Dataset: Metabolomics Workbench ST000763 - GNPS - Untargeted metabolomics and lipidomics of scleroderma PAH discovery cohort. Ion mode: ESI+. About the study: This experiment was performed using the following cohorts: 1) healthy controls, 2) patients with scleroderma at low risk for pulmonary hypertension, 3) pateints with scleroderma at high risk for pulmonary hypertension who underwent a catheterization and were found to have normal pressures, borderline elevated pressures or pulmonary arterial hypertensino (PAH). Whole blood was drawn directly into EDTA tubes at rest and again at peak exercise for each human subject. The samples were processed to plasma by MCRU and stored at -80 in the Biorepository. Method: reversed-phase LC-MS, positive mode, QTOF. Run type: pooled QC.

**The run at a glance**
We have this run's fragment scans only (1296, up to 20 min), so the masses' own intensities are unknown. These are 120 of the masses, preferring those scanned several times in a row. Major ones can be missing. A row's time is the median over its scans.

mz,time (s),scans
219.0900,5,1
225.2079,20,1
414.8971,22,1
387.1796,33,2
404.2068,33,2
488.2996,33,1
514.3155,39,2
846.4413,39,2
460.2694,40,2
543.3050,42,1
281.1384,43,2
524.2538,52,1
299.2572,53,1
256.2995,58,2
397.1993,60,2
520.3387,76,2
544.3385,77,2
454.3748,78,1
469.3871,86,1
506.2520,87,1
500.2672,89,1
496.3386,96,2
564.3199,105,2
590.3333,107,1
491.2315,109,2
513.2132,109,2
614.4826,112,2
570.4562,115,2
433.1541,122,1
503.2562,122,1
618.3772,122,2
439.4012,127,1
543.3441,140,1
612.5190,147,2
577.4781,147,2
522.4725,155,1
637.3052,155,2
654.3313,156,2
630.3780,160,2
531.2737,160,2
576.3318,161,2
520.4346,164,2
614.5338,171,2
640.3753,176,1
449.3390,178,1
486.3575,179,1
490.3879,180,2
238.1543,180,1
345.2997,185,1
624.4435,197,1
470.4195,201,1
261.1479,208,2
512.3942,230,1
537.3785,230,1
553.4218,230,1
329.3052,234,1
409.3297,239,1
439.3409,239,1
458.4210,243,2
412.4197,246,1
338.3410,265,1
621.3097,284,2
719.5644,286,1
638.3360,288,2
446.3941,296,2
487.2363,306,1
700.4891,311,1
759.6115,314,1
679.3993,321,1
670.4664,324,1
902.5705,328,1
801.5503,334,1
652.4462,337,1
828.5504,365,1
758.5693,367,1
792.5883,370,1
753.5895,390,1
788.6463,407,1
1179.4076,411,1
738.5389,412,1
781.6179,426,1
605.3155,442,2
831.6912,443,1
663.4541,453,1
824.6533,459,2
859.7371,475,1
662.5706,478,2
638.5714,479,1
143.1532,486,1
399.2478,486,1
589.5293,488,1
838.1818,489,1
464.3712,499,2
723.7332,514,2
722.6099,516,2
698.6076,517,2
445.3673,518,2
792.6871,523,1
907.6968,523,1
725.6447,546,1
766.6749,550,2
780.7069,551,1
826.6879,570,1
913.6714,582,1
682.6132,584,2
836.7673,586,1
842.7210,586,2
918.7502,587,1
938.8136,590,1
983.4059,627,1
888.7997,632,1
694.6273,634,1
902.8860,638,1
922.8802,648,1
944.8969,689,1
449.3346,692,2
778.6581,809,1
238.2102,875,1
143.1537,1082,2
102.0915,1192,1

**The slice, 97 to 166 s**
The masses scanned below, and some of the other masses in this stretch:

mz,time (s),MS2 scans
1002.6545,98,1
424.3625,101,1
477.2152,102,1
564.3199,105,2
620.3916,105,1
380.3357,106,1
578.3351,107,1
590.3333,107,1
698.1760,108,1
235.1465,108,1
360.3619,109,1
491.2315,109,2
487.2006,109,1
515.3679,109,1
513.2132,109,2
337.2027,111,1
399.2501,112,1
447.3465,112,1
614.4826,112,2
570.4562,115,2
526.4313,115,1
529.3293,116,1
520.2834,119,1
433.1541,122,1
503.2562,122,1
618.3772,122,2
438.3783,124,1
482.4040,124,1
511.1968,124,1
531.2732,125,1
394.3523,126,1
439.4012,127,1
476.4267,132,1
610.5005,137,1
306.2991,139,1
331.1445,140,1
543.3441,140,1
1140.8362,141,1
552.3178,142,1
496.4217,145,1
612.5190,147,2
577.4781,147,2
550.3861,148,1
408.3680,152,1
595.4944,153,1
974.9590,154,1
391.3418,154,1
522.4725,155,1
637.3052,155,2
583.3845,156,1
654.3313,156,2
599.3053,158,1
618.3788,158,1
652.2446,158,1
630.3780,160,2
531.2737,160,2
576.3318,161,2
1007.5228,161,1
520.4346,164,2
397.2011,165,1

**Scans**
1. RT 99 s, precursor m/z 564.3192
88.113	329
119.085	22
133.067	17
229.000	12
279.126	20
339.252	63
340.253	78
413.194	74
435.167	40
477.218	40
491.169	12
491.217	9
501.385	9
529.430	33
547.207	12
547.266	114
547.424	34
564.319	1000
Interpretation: Low-mass fragments fit 119.085 C9H11+, 88.113 C5H14N+.

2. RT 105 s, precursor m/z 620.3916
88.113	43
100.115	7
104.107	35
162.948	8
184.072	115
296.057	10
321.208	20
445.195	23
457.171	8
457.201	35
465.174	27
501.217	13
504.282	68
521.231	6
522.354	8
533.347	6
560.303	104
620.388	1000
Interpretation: The ion is C31H59NO9P+.

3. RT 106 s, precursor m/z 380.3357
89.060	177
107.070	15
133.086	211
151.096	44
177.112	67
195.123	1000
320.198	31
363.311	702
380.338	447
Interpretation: Likely 3,6,9,12-Tetraoxatetracosan-1-ol, CCCCCCCCCCCCOCCOCCOCCOCCO or a close isomer (C20H42O5, [M+NH4]+). (p = 0.79). Class: Organooxygen compounds.
Assigned peaks:
151.096 = C6H15O4+
195.123 = C8H19O5+
363.311 = C20H43O5+ (loss of NH3)
380.338 = C20H46NO5+ (precursor)

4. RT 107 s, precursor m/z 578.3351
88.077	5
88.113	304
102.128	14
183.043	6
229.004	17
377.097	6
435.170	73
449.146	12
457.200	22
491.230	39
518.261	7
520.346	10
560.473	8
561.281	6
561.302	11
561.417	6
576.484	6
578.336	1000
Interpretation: Low-mass fragments fit 88.113 C5H14N+. Candidate ion formulas, none certain: C28H54NO7P2+ 0.15.

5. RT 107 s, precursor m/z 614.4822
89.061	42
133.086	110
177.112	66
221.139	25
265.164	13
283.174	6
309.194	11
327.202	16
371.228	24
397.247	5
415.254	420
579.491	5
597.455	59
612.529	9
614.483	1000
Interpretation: Likely formula C31H64O10 ([M+NH4]+, ion C31H68NO10+). (p = 0.85).
Chance of each structure for C31H64O10 [M+NH4]+:
CCCCCCCCCCCCCOCCOCCOCCOCCOCCOCCOCCOCCOCCO 5%
CCCCCCCC(CCCCC)OCCOCCOCCOCCOCCOCCOCCOCCOCCO 5%
CCCCCCCCCCCC(C)OCCOCCOCCOCCOCCOCCOCCOCCOCCO (in silico) 3%
something else 87%
Assigned peaks:
133.086 = C6H13O3+
177.112 = C8H17O4+
221.139 = C10H21O5+
371.228 = C16H35O9+
415.254 = C18H39O10+
597.455 = C31H65O10+ (loss of NH3)
614.483 = C31H68NO10+ (precursor)

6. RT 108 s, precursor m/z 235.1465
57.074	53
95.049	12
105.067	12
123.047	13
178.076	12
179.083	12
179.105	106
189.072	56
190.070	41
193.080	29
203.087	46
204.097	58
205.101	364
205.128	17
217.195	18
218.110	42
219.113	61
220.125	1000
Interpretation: Tentative composition C18H19+. May be an in-source fragment. (p = 0.88).
Assigned peaks:
205.101 = C16H13+ (loss of C2H6)
220.125 = C17H16+•

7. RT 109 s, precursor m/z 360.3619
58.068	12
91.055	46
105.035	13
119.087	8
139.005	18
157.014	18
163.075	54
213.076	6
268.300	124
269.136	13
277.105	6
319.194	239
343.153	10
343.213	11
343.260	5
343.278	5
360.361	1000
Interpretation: The ion is C25H46N+.

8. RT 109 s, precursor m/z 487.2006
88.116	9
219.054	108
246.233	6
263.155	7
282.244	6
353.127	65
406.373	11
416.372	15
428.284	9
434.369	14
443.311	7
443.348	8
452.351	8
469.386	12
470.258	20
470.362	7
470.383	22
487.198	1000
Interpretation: Candidate ion formulas, none certain: C32H27N2O3+ 0.09.

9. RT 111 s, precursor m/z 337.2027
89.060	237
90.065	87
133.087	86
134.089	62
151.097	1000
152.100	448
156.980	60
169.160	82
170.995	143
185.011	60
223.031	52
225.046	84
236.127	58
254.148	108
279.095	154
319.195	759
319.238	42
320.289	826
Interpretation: Low-mass fragments fit 169.160 C11H21O+, 133.087 C6H13O3+, 89.060 C4H9O2+. Often a marker: 89.060 (polyethylene glycol unit); isomers are possible.

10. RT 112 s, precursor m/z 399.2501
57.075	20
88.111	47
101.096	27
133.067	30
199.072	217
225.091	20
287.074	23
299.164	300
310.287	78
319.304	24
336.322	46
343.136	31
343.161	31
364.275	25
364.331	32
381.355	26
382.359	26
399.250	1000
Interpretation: Tentatively Tri(butoxyethyl)phosphate, CCCCOCCOP(=O)(OCCOCCCC)OCCOCCCC (C18H39O7P, [M+H]+). (p = 0.58). Class: Organic phosphoric acids and derivatives.
Chance of each structure for C18H39O7P [M+H]+:
Tri(butoxyethyl)phosphate, CCCCOCCOP(=O)(OCCOCCCC)OCCOCCCC 76%
tris[1-(2-methylpropoxy)ethyl] phosphate, CC(C)COC(C)OP(=O)(OC(C)OCC(C)C)OC(C)OCC(C)C 6%
something else 18%
Assigned peaks:
101.096 = C6H13O+
199.072 = C6H16O5P+
299.164 = C12H28O6P+
399.250 = C18H40O7P+ (precursor)

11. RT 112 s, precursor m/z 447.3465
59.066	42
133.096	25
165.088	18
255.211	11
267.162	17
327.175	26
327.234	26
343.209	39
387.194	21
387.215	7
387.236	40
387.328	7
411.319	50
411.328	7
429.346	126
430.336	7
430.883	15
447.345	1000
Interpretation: Tentative composition C28H47O4+.

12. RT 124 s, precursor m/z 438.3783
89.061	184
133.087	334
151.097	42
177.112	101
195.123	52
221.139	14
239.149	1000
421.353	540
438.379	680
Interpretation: Likely formula C23H48O6 ([M+NH4]+, ion C23H52NO6+). (p = 0.98). Class: Organooxygen compounds.
Chance of each structure for C23H48O6 [M+NH4]+:
2-[2-[2-[2-(2-tridecoxyethoxy)ethoxy]ethoxy]ethoxy]ethanol, CCCCCCCCCCCCCOCCOCCOCCOCCOCCO 20%
CCCCCCCCCCCC(C)OCCOCCOCCOCCOCCO (in silico) 8%
CC(C)CC(C)CCCC(C)CCOCCOCCOCCOCCOCCO 3%
something else 69%
Assigned peaks:
151.097 = C6H15O4+
195.123 = C8H19O5+
239.149 = C10H23O6+
421.353 = C23H49O6+ (loss of NH3)
438.379 = C23H52NO6+ (precursor)

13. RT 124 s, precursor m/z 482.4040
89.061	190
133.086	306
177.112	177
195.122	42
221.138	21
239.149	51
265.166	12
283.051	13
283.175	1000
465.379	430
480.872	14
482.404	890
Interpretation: Likely formula C25H52O7 ([M+NH4]+, ion C25H56NO7+). (p = 0.94). Class: Organooxygen compounds.
Chance of each structure for C25H52O7 [M+NH4]+:
CCCCCCCCCCCCCOCCOCCOCCOCCOCCOCCO 22%
CCCCCCCCCCCC(C)OCCOCCOCCOCCOCCOCCO (in silico) 10%
something else 68%
Assigned peaks:
195.122 = C8H19O5+
239.149 = C10H23O6+
283.175 = C12H27O7+
465.379 = C25H53O7+ (loss of NH3)
482.404 = C25H56NO7+ (precursor)

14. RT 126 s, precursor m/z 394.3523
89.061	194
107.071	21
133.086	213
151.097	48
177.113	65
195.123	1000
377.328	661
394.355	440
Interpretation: Likely formula C21H44O5 ([M+NH4]+, ion C21H48NO5+). (p = 0.95). Class: Organooxygen compounds.
Chance of each structure for C21H44O5 [M+NH4]+:
2-[2-[2-(2-tridecoxyethoxy)ethoxy]ethoxy]ethanol, CCCCCCCCCCCCCOCCOCCOCCOCCO 26%
2-[2-[2-[2-(11-methyldodecoxy)ethoxy]ethoxy]ethoxy]ethanol, CC(C)CCCCCCCCCCOCCOCCOCCOCCO 3%
something else 71%
Assigned peaks:
151.097 = C6H15O4+
195.123 = C8H19O5+
377.328 = C21H45O5+ (loss of NH3)
394.355 = C21H48NO5+ (precursor)

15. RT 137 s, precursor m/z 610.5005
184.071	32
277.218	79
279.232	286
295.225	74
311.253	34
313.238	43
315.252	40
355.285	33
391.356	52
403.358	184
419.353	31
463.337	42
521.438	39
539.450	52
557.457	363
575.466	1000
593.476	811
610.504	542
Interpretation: Likely formula C36H64O6 ([M+NH4]+, ion C36H68NO6+). (p = 0.98).
Assigned peaks:
277.218 = C18H29O2+
279.232 = C18H31O2+
295.225 = C18H31O3+
313.238 = C18H33O4+
315.252 = C18H35O4+
391.356 = C26H47O2+
403.358 = C27H47O2+
557.457 = C36H61O4+ (loss of 2 H2O + NH3)
575.466 = C36H63O5+ (loss of H2O + NH3)
593.476 = C36H65O6+ (loss of NH3)
610.504 = C36H68NO6+ (precursor)

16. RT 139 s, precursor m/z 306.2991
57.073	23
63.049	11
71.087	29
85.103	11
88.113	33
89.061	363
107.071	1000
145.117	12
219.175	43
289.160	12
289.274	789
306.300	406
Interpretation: Likely formula C17H36O3 ([M+NH4]+, ion C17H40NO3+). (p = 0.95). Class: Organooxygen compounds.
Chance of each structure for C17H36O3 [M+NH4]+:
2-(2-tridecoxyethoxy)ethanol, CCCCCCCCCCCCCOCCOCCO 44%
2-[2-(11-methyldodecoxy)ethoxy]ethanol, CC(C)CCCCCCCCCCOCCOCCO 3%
something else 53%
Assigned peaks:
107.071 = C4H11O3+
289.274 = C17H37O3+ (loss of NH3)
306.300 = C17H40NO3+ (precursor)

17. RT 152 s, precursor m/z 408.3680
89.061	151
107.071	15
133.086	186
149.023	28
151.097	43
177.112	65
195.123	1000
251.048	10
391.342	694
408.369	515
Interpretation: Tentatively 2-[2-[2-(2-tetradecoxyethoxy)ethoxy]ethoxy]ethanol, CCCCCCCCCCCCCCOCCOCCOCCOCCO or a related isomer (C22H46O5, [M+NH4]+). (p = 0.51). Class: Organooxygen compounds.
Assigned peaks:
151.097 = C6H15O4+
195.123 = C8H19O5+
391.342 = C22H47O5+ (loss of NH3)
408.369 = C22H50NO5+ (precursor)

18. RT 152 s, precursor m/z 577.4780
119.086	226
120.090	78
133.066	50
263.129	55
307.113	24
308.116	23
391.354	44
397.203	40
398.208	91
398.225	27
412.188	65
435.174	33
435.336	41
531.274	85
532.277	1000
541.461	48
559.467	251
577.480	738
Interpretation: Neutral losses: H2O to 559.467. Low-mass fragments fit 119.086 C9H11+.

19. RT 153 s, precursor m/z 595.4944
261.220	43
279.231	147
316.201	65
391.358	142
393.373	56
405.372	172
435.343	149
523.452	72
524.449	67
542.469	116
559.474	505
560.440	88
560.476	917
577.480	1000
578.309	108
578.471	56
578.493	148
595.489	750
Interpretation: Likely formula C36H66O6 ([M+H]+, ion C36H67O6+). (p = 0.85).
Assigned peaks:
261.220 = C18H29O+
279.231 = C18H31O2+
391.358 = C26H47O2+
393.373 = C26H49O2+
405.372 = C27H49O2+
523.452 = C36H59O2+
542.469 = C36H62O3+•
559.474 = C36H63O4+ (loss of 2 H2O)
577.480 = C36H65O5+ (loss of H2O)
578.493 = C36H66O5+•
595.489 = C36H67O6+ (precursor)

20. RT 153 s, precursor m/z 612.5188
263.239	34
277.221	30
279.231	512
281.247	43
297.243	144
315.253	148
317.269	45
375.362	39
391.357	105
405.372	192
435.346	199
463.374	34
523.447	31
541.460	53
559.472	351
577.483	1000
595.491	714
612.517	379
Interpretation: Likely formula C36H66O6 ([M+NH4]+, ion C36H70NO6+). (p = 0.86).
Assigned peaks:
279.231 = C18H31O2+
281.247 = C18H33O2+
297.243 = C18H33O3+
315.253 = C18H35O4+
317.269 = C18H37O4+
391.357 = C26H47O2+
405.372 = C27H49O2+
541.460 = C36H61O3+
559.472 = C36H63O4+ (loss of 2 H2O + NH3)
577.483 = C36H65O5+ (loss of H2O + NH3)
595.491 = C36H67O6+ (loss of NH3)
612.517 = C36H70NO6+ (precursor)

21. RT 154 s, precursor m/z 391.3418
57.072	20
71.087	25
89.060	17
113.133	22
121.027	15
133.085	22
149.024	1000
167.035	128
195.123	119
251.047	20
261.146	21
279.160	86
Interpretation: Comes out with scan 17, and together they fit one molecule, C22H46O5, as [M+NH4]+ there and [M+H]+ here. So this ion is probably C22H47O5+.

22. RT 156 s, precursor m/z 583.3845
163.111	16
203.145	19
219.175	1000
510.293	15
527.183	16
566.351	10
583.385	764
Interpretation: Tentative composition C33H51N4O5+. (p = 0.57).
Chance of each structure for C33H47N3O5 [M+NH4]+:
CC(C)(C)c1cc(Cn2c(=O)[nH]c(=O)n(Cc3cc(C(C)(C)C)c(O)c(C(C)(C)C)c3)c2=O)cc(C(C)(C)C)c1O 46%
something else 54%
Assigned peaks:
219.175 = C15H23O+
583.385 = C33H51N4O5+ (precursor)

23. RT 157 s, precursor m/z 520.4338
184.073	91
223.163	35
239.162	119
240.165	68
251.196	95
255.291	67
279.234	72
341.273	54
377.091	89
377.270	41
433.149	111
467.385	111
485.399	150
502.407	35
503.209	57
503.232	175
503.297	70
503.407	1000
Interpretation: Neutral losses: NH3 to 503.407, H2O + NH3 to 485.399.

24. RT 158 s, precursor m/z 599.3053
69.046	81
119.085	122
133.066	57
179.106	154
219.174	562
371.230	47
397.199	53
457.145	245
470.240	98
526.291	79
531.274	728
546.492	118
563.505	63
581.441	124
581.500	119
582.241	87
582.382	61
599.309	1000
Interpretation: Low-mass fragments fit 119.085 C9H11+, 69.046 C3H5N2+.

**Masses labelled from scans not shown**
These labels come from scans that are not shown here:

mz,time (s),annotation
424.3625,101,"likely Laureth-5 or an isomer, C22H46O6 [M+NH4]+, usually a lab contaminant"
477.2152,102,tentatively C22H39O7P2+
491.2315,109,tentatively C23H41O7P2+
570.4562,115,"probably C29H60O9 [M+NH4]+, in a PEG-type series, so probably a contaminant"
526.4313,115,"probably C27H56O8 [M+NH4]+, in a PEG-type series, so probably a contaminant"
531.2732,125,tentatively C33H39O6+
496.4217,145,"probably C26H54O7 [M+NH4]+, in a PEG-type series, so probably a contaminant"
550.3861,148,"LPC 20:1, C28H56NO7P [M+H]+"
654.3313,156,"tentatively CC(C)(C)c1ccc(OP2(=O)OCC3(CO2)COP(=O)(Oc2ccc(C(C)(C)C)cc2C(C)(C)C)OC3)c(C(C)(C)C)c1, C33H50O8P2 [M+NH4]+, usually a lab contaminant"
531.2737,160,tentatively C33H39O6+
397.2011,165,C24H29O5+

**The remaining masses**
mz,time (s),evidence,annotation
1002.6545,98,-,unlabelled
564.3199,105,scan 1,unlabelled
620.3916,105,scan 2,probably C31H59NO9P+
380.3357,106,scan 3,"likely 3,6,9,12-Tetraoxatetracosan-1-ol or an isomer, C20H42O5 [M+NH4]+, usually a lab contaminant"
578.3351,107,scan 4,unlabelled
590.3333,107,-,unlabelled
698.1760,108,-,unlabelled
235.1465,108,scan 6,tentatively C18H19+
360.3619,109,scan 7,probably C25H46N+
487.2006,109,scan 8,unlabelled
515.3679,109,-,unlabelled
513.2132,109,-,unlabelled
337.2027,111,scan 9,unlabelled
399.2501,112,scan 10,"tentatively Tri(butoxyethyl)phosphate, C18H39O7P [M+H]+, usually a lab contaminant"
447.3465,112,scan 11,tentatively C28H47O4+
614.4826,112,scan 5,"probably C31H64O10 [M+NH4]+, in a PEG-type series, so probably a contaminant"
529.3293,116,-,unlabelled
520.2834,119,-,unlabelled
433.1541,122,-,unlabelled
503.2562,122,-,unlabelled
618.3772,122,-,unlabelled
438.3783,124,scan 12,"probably C23H48O6 [M+NH4]+, in a PEG-type series, so probably a contaminant"
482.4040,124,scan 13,"probably C25H52O7 [M+NH4]+, in a PEG-type series, so probably a contaminant"
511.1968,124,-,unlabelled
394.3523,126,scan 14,"probably C21H44O5 [M+NH4]+, in a PEG-type series, so probably a contaminant"
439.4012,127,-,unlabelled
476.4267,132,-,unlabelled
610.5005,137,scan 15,probably C36H64O6 [M+NH4]+
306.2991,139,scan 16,"probably C17H36O3 [M+NH4]+, in a PEG-type series, so probably a contaminant"
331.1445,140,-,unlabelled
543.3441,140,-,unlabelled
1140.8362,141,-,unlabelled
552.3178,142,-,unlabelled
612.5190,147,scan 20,probably C36H66O6 [M+NH4]+
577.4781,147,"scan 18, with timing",probably [M+H-H2O]+ of the molecule that gives 612.5190 (C36H66O6)
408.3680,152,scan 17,"tentatively 2-[2-[2-(2-tetradecoxyethoxy)ethoxy]ethoxy]ethanol or an isomer, C22H46O5 [M+NH4]+, usually a lab contaminant"
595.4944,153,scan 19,probably C36H66O6 [M+H]+
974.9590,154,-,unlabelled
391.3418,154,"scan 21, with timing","probably [M+H]+ of the molecule that gives 408.3680 (C22H46O5), usually a lab contaminant"
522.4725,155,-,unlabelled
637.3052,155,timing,"probably [M+H]+ of the molecule that gives 654.3313 (C33H50O8P2), usually a lab contaminant"
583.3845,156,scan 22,tentatively C33H51N4O5+
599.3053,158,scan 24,unlabelled
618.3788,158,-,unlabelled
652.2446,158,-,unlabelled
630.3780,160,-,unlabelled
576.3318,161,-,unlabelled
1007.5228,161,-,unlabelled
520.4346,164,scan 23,unlabelled

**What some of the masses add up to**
- At 147 s, 2 masses probably come from one molecule, C36H66O6: 612.5190 [M+NH4]+ and 577.4781 [M+H-H2O]+.
- At 152 s, 2 masses probably come from one molecule, tentatively 2-[2-[2-(2-tetradecoxyethoxy)ethoxy]ethoxy]ethanol or an isomer (C22H46O5), usually a lab contaminant: 408.3680 [M+NH4]+ and 391.3418 [M+H]+.
- At 156 s, 2 masses probably come from one molecule, tentatively CC(C)(C)c1ccc(OP2(=O)OCC3(CO2)COP(=O)(Oc2ccc(C(C)(C)C)cc2C(C)(C)C)OC3)c(C(C)(C)C)c1 (C33H50O8P2), usually a lab contaminant: 654.3313 [M+NH4]+ and 637.3052 [M+H]+.